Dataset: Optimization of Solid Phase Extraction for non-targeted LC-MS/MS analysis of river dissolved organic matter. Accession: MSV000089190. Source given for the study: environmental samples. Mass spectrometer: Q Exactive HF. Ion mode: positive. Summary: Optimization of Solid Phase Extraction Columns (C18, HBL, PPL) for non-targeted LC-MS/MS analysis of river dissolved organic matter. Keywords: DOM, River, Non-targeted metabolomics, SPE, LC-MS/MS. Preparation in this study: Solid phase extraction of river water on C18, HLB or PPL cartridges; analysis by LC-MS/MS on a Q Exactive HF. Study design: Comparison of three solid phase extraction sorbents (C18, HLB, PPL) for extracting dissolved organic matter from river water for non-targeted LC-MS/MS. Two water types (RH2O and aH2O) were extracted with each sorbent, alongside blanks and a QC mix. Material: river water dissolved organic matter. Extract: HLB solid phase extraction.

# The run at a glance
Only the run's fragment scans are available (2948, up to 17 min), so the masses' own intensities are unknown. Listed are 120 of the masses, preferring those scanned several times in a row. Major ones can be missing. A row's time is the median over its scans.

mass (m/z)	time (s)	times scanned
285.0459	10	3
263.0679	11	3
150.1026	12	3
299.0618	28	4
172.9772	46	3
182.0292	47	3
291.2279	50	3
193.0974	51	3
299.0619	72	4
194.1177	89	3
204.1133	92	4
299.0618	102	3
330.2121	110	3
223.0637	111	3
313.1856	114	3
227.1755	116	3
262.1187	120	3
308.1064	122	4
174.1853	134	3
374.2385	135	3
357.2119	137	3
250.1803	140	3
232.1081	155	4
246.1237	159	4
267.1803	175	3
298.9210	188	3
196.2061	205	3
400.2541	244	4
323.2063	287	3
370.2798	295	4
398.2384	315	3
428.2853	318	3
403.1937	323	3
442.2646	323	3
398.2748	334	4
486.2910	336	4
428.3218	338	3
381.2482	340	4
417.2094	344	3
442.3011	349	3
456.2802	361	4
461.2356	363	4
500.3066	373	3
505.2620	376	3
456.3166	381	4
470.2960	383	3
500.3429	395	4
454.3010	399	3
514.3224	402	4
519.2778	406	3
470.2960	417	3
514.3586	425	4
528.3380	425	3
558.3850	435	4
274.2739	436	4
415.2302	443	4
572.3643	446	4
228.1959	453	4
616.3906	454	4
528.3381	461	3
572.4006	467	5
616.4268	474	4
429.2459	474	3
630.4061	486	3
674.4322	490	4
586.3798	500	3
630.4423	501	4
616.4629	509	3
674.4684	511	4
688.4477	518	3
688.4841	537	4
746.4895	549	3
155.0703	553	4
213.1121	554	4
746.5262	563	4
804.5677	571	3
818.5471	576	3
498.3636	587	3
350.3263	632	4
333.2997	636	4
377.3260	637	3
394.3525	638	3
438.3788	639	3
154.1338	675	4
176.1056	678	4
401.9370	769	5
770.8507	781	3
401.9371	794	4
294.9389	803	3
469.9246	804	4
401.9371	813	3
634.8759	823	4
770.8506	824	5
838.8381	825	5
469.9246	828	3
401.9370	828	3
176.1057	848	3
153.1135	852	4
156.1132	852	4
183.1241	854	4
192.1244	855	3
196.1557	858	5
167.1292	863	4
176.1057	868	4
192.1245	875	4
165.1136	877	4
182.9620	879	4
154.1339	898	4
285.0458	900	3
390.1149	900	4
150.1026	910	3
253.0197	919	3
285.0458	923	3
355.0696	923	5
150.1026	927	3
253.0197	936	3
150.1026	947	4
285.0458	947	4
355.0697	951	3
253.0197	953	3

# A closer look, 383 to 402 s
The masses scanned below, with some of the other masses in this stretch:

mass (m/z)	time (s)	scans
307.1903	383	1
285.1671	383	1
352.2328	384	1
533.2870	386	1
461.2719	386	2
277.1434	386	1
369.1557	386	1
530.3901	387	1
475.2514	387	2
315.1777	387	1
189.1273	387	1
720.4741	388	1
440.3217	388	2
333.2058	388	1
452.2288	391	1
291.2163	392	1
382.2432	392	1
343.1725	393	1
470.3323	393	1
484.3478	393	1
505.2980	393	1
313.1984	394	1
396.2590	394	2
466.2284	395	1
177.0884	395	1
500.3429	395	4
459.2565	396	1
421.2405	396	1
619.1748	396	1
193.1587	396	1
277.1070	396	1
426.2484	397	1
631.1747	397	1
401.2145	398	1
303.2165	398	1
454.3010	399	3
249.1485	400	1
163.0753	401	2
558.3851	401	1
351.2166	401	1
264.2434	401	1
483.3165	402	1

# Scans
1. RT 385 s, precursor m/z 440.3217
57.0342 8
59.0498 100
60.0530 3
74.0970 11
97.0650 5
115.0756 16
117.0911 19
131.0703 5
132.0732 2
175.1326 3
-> Best ion formula, uncertain: C21H46NO8+.
Assigned peaks: 57.0342 = C3H5O+; 59.0498 = C3H7O+; 97.0650 = C6H9O+; 115.0756 = C6H11O2+; 117.0911 = C6H13O2+; 131.0703 = C6H11O3+

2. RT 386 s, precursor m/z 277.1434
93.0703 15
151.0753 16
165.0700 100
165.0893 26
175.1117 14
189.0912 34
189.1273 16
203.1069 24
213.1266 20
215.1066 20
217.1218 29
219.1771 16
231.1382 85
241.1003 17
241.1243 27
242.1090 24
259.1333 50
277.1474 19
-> Ion formula C16H21O4+; adduct and structure open.
Candidates for C16H20O4 [M+H]+, with the chance of each: CC1=C(C)C(=O)C(CCC2(C)CCC(=O)O2)=C(C)C1=O: 9%; CC(=CCC1=C(C)C(=O)C(C)=C(C)C1=O)CCC(=O)O: 5%; CC1=C2CC3(C)C(=CC(O)C(O)C3C)C(C)=C2OC1=O: 4%; not listed: 82%
Assigned peaks: 93.0703 = C7H9+; 151.0753 = C9H11O2+; 165.0700 = C13H9+; 175.1117 = C12H15O+; 189.0912 = C12H13O2+ (C4H8O2 lost); 189.1273 = C13H17O+ (C3H4O3 lost); 203.1069 = C13H15O2+ (C3H6O2 lost); 215.1066 = C14H15O2+ (C2H6O2 lost); 217.1218 = C14H17O2+ (C2H4O2 lost); 231.1382 = C15H19O2+ (CH2O2 lost); 259.1333 = C16H19O3+ (H2O lost)

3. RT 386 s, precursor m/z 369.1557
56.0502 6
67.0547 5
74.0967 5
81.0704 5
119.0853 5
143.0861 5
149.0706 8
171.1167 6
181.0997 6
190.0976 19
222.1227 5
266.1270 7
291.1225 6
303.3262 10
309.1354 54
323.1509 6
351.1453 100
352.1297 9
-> Ion formula C19H21N4O4+; adduct and structure open.
Assigned peaks: 56.0502 = C3H6N+; 67.0547 = C5H7+; 74.0967 = C4H12N+; 81.0704 = C6H9+; 119.0853 = C9H11+; 143.0861 = C11H11+; 149.0706 = C8H9N2O+; 171.1167 = C13H15+; 190.0976 = C10H12N3O+; 309.1354 = C17H17N4O2+ (C2H4O2 lost); 323.1509 = C18H19N4O2+ (CH2O2 lost); 351.1453 = C19H19N4O3+ (H2O lost); 352.1297 = C19H18N3O4+ (NH3 lost)

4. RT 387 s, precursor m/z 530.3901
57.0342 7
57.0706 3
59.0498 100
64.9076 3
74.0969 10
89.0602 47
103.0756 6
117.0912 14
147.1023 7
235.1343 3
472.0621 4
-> C25H56NO10+; most likely C25H52O10 as [M+NH4]+. No structure assigned.
Candidates for C25H52O10 [M+NH4]+, with the chance of each: CC(CO)OCC(C)OCC(C)OCC(C)OCC(C)OCC(C)OCC(C)OCCOCCO (in silico): 10%; COCC(O)COC(C)COC(C)COC(C)COC(C)COC(C)COC(C)COC(C)CO: 3%; not listed: 87%
Assigned peaks: 57.0342 = C3H5O+; 59.0498 = C3H7O+; 89.0602 = C4H9O2+; 103.0756 = C5H11O2+; 117.0912 = C6H13O2+; 147.1023 = C7H15O3+

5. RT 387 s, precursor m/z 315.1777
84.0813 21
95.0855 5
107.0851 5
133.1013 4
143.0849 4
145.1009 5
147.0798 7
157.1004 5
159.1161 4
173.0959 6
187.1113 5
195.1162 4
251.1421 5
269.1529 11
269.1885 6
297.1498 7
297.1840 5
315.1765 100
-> By mass alone: 133.1013 C10H13+, 95.0855 C7H11+, 84.0813 C5H10N+. No confident formula. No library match.

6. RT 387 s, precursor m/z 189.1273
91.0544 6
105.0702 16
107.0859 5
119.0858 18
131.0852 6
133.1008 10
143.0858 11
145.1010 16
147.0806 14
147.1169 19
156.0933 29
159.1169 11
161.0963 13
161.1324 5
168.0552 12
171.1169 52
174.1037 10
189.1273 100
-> Ion formula C13H17O+; adduct and structure open.
Assigned peaks: 91.0544 = C7H7+ (C6H10O lost); 105.0702 = C8H9+ (C5H8O lost); 107.0859 = C8H11+ (C5H6O lost); 119.0858 = C9H11+ (C4H6O lost); 131.0852 = C10H11+ (C3H6O lost); 133.1008 = C10H13+ (C3H4O lost); 143.0858 = C11H11+ (C2H6O lost); 145.1010 = C11H13+ (C2H4O lost); 147.0806 = C10H11O+ (C3H6 lost); 147.1169 = C11H15+ (C2H2O lost); 156.0933 = C12H12+•; 159.1169 = C12H15+ (CH2O lost); 161.0963 = C11H13O+ (C2H4 lost); 161.1324 = C12H17+ (CO lost); 171.1169 = C13H15+ (H2O lost); 174.1037 = C12H14O+•; 189.1273 = C13H17O+ (precursor)

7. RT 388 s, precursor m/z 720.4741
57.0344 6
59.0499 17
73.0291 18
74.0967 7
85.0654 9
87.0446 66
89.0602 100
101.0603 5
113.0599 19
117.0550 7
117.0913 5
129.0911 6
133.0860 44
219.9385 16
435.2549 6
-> Best ion formula, uncertain: C33H70NO15+.
Assigned peaks: 57.0344 = C3H5O+; 59.0499 = C3H7O+; 73.0291 = C3H5O2+; 85.0654 = C5H9O+; 87.0446 = C4H7O2+; 89.0602 = C4H9O2+; 101.0603 = C5H9O2+; 113.0599 = C6H9O2+; 117.0550 = C5H9O3+; 117.0913 = C6H13O2+; 129.0911 = C7H13O2+; 133.0860 = C6H13O3+

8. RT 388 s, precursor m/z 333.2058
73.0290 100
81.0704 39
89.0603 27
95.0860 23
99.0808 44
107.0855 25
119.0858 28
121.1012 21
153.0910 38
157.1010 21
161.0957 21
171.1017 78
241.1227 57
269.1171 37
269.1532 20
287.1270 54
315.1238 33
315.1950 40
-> Ion formula C20H29O4+; adduct and structure open.
Assigned peaks: 73.0290 = C3H5O2+; 81.0704 = C6H9+; 95.0860 = C7H11+; 99.0808 = C6H11O+; 107.0855 = C8H11+; 119.0858 = C9H11+; 121.1012 = C9H13+; 153.0910 = C9H13O2+; 157.1010 = C12H13+; 161.0957 = C11H13O+; 171.1017 = C9H15O3+; 269.1532 = C18H21O2+; 315.1950 = C20H27O3+ (H2O lost)

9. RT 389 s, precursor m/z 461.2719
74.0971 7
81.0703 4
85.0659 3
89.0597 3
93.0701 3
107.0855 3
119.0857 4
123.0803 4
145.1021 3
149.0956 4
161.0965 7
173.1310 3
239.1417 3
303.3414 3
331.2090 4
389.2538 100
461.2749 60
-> C21H42NaO9+; most likely C21H42O9 as [M+Na]+. No structure assigned. Another ion of the same compound would help confirm this.
Assigned peaks: 161.0965 = C11H13O+; 389.2538 = C20H37O7+; 461.2749 = C21H42NaO9+ (precursor)

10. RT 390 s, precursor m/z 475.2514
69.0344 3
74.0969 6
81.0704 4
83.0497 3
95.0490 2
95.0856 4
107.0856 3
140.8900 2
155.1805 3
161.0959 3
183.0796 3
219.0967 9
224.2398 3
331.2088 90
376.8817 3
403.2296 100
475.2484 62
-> By mass alone: 74.0969 C4H12N+. No confident formula. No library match.

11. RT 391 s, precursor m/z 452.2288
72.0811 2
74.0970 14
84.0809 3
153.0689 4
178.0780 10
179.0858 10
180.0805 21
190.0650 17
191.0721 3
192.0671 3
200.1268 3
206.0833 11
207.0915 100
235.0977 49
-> Neutral formula C24H29N5O4 ([M+H]+); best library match Valeryl-4-hydroxyvalsartan, SMILES c1ccc(-c2nn[nH]n2)c(-c2ccc(CN(C(=O)CCC(C)O)C(C(=O)O)C(C)C)cc2)c1. Class: Carboxylic acids and derivatives.
Assigned peaks: 72.0811 = C4H10N+ valine immonium; 84.0809 = C5H10N+; 179.0858 = C14H11+; 180.0805 = C13H10N+; 190.0650 = C14H8N+; 206.0833 = C14H10N2+•; 207.0915 = C14H11N2+

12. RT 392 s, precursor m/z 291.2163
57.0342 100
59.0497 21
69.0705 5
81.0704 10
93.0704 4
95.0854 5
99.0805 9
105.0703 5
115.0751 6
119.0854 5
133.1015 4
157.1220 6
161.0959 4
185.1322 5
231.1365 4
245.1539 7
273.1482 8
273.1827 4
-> C15H31O5+; most likely C15H30O5 as [M+H]+. No structure assigned.
Candidates for C15H30O5 [M+H]+, with the chance of each: C=CCOCC(C)OCC(C)OCC(C)OCC(C)O: 32%; not listed: 68%
Assigned peaks: 57.0342 = C3H5O+; 59.0497 = C3H7O+; 69.0705 = C5H9+; 81.0704 = C6H9+; 95.0854 = C7H11+; 99.0805 = C6H11O+; 105.0703 = C8H9+; 115.0751 = C6H11O2+; 119.0854 = C9H11+; 133.1015 = C10H13+; 157.1220 = C9H17O2+

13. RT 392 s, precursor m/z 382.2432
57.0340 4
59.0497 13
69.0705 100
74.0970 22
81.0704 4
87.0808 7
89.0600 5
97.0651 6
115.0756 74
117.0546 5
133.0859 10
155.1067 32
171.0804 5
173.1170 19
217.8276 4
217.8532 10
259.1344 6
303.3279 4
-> Ion formula C17H36NO8+; adduct and structure open.
Assigned peaks: 57.0340 = C3H5O+; 59.0497 = C3H7O+; 69.0705 = C5H9+; 87.0808 = C5H11O+; 89.0600 = C4H9O2+; 97.0651 = C6H9O+; 115.0756 = C6H11O2+; 117.0546 = C5H9O3+; 133.0859 = C6H13O3+; 155.1067 = C9H15O2+; 171.0804 = C12H11O+; 173.1170 = C9H17O3+

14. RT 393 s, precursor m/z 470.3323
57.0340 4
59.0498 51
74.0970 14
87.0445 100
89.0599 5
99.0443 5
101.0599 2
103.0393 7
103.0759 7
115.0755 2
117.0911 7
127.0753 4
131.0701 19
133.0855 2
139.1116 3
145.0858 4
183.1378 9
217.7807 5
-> C22H48NO9+; most likely C22H44O9 as [M+NH4]+. No structure assigned.
Assigned peaks: 57.0340 = C3H5O+; 59.0498 = C3H7O+; 87.0445 = C4H7O2+; 89.0599 = C4H9O2+; 99.0443 = C5H7O2+; 103.0393 = C4H7O3+; 103.0759 = C5H11O2+; 117.0911 = C6H13O2+; 131.0701 = C6H11O3+; 145.0858 = C7H13O3+; 183.1378 = C11H19O2+

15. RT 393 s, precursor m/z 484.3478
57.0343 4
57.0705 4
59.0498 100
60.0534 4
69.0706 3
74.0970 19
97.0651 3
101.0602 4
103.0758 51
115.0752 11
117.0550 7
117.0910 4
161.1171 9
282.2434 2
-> Best ion formula, uncertain: C23H50NO9+.
Assigned peaks: 57.0343 = C3H5O+; 59.0498 = C3H7O+; 101.0602 = C5H9O2+; 103.0758 = C5H11O2+; 115.0752 = C6H11O2+; 117.0550 = C5H9O3+; 161.1171 = C8H17O3+

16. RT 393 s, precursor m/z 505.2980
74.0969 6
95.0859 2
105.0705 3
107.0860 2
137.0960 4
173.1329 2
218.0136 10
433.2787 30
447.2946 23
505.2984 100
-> C23H46NaO10+; most likely C23H46O10 as [M+Na]+. No structure assigned.
Candidates for C23H46O10 [M+Na]+, with the chance of each: CCCCCCCOCCOCCOCCOCCOCCOCCOCCOCC(=O)O: 34%; CCCCCCOCCOCCOCCOCCOCCOCCOCCOCCC(=O)O: 32%; not listed: 34%
Assigned peaks: 95.0859 = C7H11+; 105.0705 = C8H9+; 107.0860 = C8H11+; 137.0960 = C9H13O+; 173.1329 = C13H17+; 433.2787 = C20H42NaO8+ (C3H4O2 lost); 447.2946 = C21H44NaO8+ (C2H2O2 lost); 505.2984 = C23H46NaO10+ (precursor)

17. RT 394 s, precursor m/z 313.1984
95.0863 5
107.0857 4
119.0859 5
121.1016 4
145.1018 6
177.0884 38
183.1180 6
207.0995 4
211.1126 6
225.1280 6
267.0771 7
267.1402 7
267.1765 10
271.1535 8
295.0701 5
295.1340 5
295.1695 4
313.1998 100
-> Comes out with scan 12, and together they fit one molecule, C15H30O5, as [M+H]+ there and [M+Na]+ here. So this ion is probably C15H30NaO5+.

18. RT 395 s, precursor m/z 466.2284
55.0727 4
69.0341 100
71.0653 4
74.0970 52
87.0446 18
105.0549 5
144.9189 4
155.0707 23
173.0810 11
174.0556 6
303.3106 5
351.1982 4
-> Ion formula C20H36NO11+; adduct and structure open. Class: Carboxylic acids and derivatives.
Assigned peaks: 69.0341 = C4H5O+; 87.0446 = C4H7O2+; 105.0549 = C4H9O3+; 155.0707 = C8H11O3+; 173.0810 = C8H13O4+; 174.0556 = C10H8NO2+

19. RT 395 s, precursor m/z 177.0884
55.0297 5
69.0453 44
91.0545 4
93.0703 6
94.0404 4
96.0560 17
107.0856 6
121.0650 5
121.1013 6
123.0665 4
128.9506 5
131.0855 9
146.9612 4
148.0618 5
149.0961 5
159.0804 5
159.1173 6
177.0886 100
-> Best ion formula, uncertain: C7H9N6+.
Assigned peaks: 55.0297 = C2H3N2+; 69.0453 = C3H5N2+; 94.0404 = C4H4N3+ (C3H5N3 lost); 96.0560 = C4H6N3+ (C3H3N3 lost); 123.0665 = C5H7N4+ (C2H2N2 lost); 148.0618 = C6H6N5+ (CH3N lost); 177.0886 = C7H9N6+ (precursor)

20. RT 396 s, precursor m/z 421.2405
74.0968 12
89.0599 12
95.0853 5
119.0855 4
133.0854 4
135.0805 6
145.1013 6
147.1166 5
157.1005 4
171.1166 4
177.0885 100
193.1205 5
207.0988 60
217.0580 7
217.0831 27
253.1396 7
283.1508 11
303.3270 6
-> C16H33N6O7+; most likely C16H32N6O7 as [M+H]+. No structure assigned.
Candidates for C16H32N6O7 [M+H]+, with the chance of each: COCOCN(COC)c1nc(N(COC)COC)nc(N(COC)COC)n1: 43%; not listed: 57%
Assigned peaks: 74.0968 = C4H12N+; 89.0599 = C4H9O2+; 95.0853 = C7H11+; 119.0855 = C9H11+; 133.0854 = C6H13O3+; 135.0805 = C9H11O+; 145.1013 = C11H13+; 147.1166 = C11H15+; 157.1005 = C12H13+; 177.0885 = C7H9N6+; 193.1205 = C8H13N6+; 217.0580 = C6H9N4O5+; 253.1396 = C9H21N2O6+; 283.1508 = C10H23N2O7+

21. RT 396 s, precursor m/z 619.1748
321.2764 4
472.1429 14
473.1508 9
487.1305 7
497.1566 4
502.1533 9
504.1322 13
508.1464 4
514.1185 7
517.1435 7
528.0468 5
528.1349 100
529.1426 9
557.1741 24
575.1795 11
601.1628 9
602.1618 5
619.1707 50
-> Tentative formulas, best first: C32H31N2O9S+, score 0.60. Top candidate: [M+H]+ of C32H30N2O9S. Under C32H31N2O9S+: fragment formulas: 557.1741 C31H29N2O6S+, 529.1426 C29H25N2O6S+, 528.1349 C26H26NO9S+, 517.1435 C28H25N2O6S+, 514.1185 C25H24NO9S+, 504.1322 C24H26NO9S+, 497.1566 C25H25N2O9+, 487.1305 C30H19N2O5+, 473.1508 C30H21N2O4+, 472.1429 C24H26NO7S+. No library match.

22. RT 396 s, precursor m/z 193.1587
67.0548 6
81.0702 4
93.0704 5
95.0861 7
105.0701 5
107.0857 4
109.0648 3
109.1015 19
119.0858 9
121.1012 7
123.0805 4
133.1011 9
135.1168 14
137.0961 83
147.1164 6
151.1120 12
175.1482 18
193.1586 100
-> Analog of Cashmeran (CC1C(C)(C)C2=C(C(=O)CCC2)C1(C)C); mass difference -14.0157, -CH2. That gives C13H20O ([M+H]+). Most simply one CH2 fewer (demethylated form or lower homolog), position undetermined. The formula is firmer than the structure.
Assigned peaks: 67.0548 = C5H7+; 81.0702 = C6H9+; 93.0704 = C7H9+; 95.0861 = C7H11+ (C6H10O lost); 105.0701 = C8H9+ (C5H12O lost); 107.0857 = C8H11+ (C5H10O lost); 109.0648 = C7H9O+ (C6H12 lost); 109.1015 = C8H13+ (C5H8O lost); 119.0858 = C9H11+ (C4H10O lost); 121.1012 = C9H13+ (C4H8O lost); 123.0805 = C8H11O+ (C5H10 lost); 133.1011 = C10H13+ (C3H8O lost); 135.1168 = C10H15+ (C3H6O lost); 137.0961 = C9H13O+ (C4H8 lost); 147.1164 = C11H15+ (C2H6O lost); 151.1120 = C10H15O+ (C3H6 lost); 175.1482 = C13H19+ (H2O lost); 193.1586 = C13H21O+ (precursor)

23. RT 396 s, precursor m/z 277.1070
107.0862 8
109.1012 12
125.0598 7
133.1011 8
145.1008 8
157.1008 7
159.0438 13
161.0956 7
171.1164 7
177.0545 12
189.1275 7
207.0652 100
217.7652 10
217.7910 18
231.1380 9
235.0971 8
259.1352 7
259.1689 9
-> C15H17O5+; most likely C15H16O5 as [M+H]+. No structure assigned.
Candidates, with the chance of each: COc1c(C)c2c(c(O)c1CC=C(C)C=O)C(=O)OC2 as [M+H]+: 42%; COc1c(C)c2c(c(O)c1CCC(C)C(=O)O)C(=O)OC2 as [M+H-H2O]+: 6%; not listed: 52%
Assigned peaks: 107.0862 = C8H11+; 109.1012 = C8H13+; 125.0598 = C7H9O2+; 133.1011 = C10H13+; 145.1008 = C11H13+; 157.1008 = C12H13+; 159.0438 = C10H7O2+; 161.0956 = C11H13O+; 171.1164 = C13H15+; 177.0545 = C10H9O3+; 189.1275 = C13H17O+ (C2O4 lost); 207.0652 = C11H11O4+ (C4H6O lost); 235.0971 = C13H15O4+ (C2H2O lost)

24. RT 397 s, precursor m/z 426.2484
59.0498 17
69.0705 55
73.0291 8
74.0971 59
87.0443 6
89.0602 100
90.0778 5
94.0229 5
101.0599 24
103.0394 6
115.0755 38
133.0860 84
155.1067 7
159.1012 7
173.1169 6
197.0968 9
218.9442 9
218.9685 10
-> Best ion formula, uncertain: C22H36NO7+.
Assigned peaks: 59.0498 = C3H7O+; 69.0705 = C5H9+; 73.0291 = C3H5O2+; 87.0443 = C4H7O2+; 89.0602 = C4H9O2+; 101.0599 = C5H9O2+; 103.0394 = C4H7O3+; 115.0755 = C6H11O2+; 133.0860 = C6H13O3+; 155.1067 = C9H15O2+; 159.1012 = C8H15O3+; 173.1169 = C9H17O3+; 197.0968 = C14H13O+

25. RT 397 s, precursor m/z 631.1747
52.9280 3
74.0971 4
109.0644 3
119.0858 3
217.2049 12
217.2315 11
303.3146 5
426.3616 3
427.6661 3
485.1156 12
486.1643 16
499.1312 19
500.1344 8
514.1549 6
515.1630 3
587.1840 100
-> Tentative formulas, best first: C33H31N2O9S+, score 0.28. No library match.

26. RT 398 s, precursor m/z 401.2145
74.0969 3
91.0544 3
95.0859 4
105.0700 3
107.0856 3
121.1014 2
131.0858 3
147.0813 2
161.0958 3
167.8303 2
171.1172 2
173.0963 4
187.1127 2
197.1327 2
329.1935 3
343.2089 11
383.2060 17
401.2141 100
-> Best ion formula, uncertain: C18H34NaO8+. Another ion of the same compound would help confirm this.
Assigned peaks: 91.0544 = C7H7+; 95.0859 = C7H11+; 105.0700 = C8H9+; 107.0856 = C8H11+; 121.1014 = C9H13+; 131.0858 = C10H11+; 147.0813 = C10H11O+; 161.0958 = C11H13O+; 171.1172 = C13H15+; 173.0963 = C12H13O+; 187.1127 = C13H15O+; 197.1327 = C15H17+; 329.1935 = C15H30NaO6+ (C3H4O2 lost); 343.2089 = C16H32NaO6+ (C2H2O2 lost); 383.2060 = C18H32NaO7+ (H2O lost); 401.2141 = C18H34NaO8+ (precursor)

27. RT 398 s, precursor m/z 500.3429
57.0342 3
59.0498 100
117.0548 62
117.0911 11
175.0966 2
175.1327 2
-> Comes out with scan 16, and the two masses fit one molecule, C23H46O10, as [M+Na]+ there and [M+NH4]+ here. The ion is then C23H50NO10+.
Candidates for C23H46O10 [M+NH4]+, with the chance of each: CC(O)COC(C)COC(C)COC(C)COC(C)COC(C)COC(C)COCC(=O)O (in silico): 14%; CC(CO)OCC(C)OCC(C)OCC(C)OCC(C)OCC(C)OCC(C)OCC(=O)O (in silico): 4%; not listed: 82%
Assigned peaks: 59.0498 = C3H7O+; 117.0548 = C5H9O3+; 117.0911 = C6H13O2+

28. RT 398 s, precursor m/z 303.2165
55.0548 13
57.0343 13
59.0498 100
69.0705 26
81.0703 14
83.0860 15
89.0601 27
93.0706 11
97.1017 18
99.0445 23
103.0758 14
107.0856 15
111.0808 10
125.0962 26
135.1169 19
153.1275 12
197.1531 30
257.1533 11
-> Best ion formula, uncertain: C16H31O5+.
Candidates for C16H30O5 [M+H]+, with the chance of each: C=CCCCCCCCC(=O)OCCOCCOCCO (in silico): 10%; not listed: 90%
Assigned peaks: 55.0548 = C4H7+; 57.0343 = C3H5O+; 59.0498 = C3H7O+; 69.0705 = C5H9+; 81.0703 = C6H9+; 83.0860 = C6H11+; 89.0601 = C4H9O2+; 93.0706 = C7H9+; 97.1017 = C7H13+; 99.0445 = C5H7O2+; 103.0758 = C5H11O2+; 107.0856 = C8H11+; 111.0808 = C7H11O+; 125.0962 = C8H13O+; 135.1169 = C10H15+; 153.1275 = C10H17O+; 197.1531 = C12H21O2+

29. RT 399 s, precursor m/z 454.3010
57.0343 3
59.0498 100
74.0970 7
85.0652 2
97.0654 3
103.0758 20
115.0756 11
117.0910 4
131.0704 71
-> Best ion formula, uncertain: C21H44NO9+.
Assigned peaks: 59.0498 = C3H7O+; 103.0758 = C5H11O2+; 115.0756 = C6H11O2+; 131.0704 = C6H11O3+

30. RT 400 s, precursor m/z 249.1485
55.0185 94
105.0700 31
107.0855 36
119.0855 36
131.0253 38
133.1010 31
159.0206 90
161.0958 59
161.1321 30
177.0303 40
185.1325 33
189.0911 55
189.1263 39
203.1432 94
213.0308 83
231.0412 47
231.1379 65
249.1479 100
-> C15H21O3+; most likely C15H20O3 as [M+H]+. No structure assigned.
Assigned peaks: 55.0185 = C3H3O+; 105.0700 = C8H9+; 107.0855 = C8H11+; 119.0855 = C9H11+; 133.1010 = C10H13+; 161.0958 = C11H13O+ (C4H8O2 lost); 161.1321 = C12H17+ (C3H4O3 lost); 185.1325 = C14H17+ (CH2O2 + H2O lost); 189.0911 = C12H13O2+ (C3H8O lost); 203.1432 = C14H19O+ (CH2O2 lost); 231.1379 = C15H19O2+ (H2O lost); 249.1479 = C15H21O3+ (precursor)

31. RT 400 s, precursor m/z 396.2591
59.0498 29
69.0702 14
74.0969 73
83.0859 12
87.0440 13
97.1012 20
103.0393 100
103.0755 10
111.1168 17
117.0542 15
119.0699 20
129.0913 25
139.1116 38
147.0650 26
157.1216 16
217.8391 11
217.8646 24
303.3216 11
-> C18H38NO8+; most likely C18H37NO8 as [M+H]+. No structure assigned.
Candidates, with the chance of each: CC(C)(C)OC(=O)COCCOCCOCCOCCOCCOCCN as [M+H]+: 21%; CC(C)(C)OC(=O)COCCOCCOCCOCC(=O)OC(C)(C)C as [M+NH4]+: 16%; CCCCOC(=O)COCCOCCOCCOCC(=O)OCCCC as [M+NH4]+: 4%; not listed: 59%
Assigned peaks: 59.0498 = C3H7O+; 69.0702 = C5H9+; 74.0969 = C4H12N+; 83.0859 = C6H11+; 87.0440 = C4H7O2+; 97.1012 = C7H13+; 103.0393 = C4H7O3+; 103.0755 = C5H11O2+; 111.1168 = C8H15+; 117.0542 = C5H9O3+; 119.0699 = C5H11O3+; 129.0913 = C7H13O2+; 139.1116 = C9H15O+; 147.0650 = C6H11O4+; 157.1216 = C9H17O2+

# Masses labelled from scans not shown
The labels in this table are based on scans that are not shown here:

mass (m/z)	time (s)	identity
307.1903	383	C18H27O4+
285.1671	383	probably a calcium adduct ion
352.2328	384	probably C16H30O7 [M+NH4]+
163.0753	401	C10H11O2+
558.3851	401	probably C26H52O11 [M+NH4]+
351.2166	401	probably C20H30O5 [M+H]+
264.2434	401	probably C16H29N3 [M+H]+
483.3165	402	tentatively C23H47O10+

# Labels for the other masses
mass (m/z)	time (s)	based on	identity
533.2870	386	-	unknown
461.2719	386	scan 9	probably C21H42O9 [M+Na]+
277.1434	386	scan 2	C16H21O4+
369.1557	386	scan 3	C19H21N4O4+
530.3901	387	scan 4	probably C25H52O10 [M+NH4]+
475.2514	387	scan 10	unknown
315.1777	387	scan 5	unknown
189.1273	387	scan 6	C13H17O+
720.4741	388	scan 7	tentatively C33H70NO15+, in a PEG-type series, so probably a contaminant
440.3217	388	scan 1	tentatively C21H46NO8+
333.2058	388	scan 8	C20H29O4+
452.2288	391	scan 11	putatively Valeryl-4-hydroxyvalsartan, C24H29N5O4 [M+H]+
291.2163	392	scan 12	probably C15H30O5 [M+H]+
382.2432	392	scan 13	C17H36NO8+
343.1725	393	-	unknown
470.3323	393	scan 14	probably C22H44O9 [M+NH4]+
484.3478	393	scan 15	tentatively C23H50NO9+
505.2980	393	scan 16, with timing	probably [M+Na]+ of the molecule that gives 500.3429 (C23H46O10), in a PEG-type series, so probably a contaminant
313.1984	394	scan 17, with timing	probably [M+Na]+ of the molecule that gives 291.2163 (C15H30O5)
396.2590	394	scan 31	probably C18H37NO8 [M+H]+
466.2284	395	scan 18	C20H36NO11+
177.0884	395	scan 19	tentatively C7H9N6+
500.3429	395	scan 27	probably C23H46O10 [M+NH4]+, in a PEG-type series, so probably a contaminant
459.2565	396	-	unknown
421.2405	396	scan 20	probably C16H32N6O7 [M+H]+
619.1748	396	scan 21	unknown
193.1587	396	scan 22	probably C13H20O [M+H]+
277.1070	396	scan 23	probably C15H16O5 [M+H]+
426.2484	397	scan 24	tentatively C22H36NO7+
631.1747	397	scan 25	unknown
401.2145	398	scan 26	tentatively C18H34NaO8+
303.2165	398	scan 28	tentatively C16H31O5+
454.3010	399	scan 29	tentatively C21H44NO9+
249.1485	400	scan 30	probably C15H20O3 [M+H]+

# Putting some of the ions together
- At 392 s, 2 masses probably come from one molecule, C15H30O5: 291.2163 [M+H]+ and 313.1984 [M+Na]+.
- At 395 s, 2 masses probably come from one molecule, C23H46O10, in a PEG-type series, so probably a contaminant: 500.3429 [M+NH4]+ and 505.2980 [M+Na]+.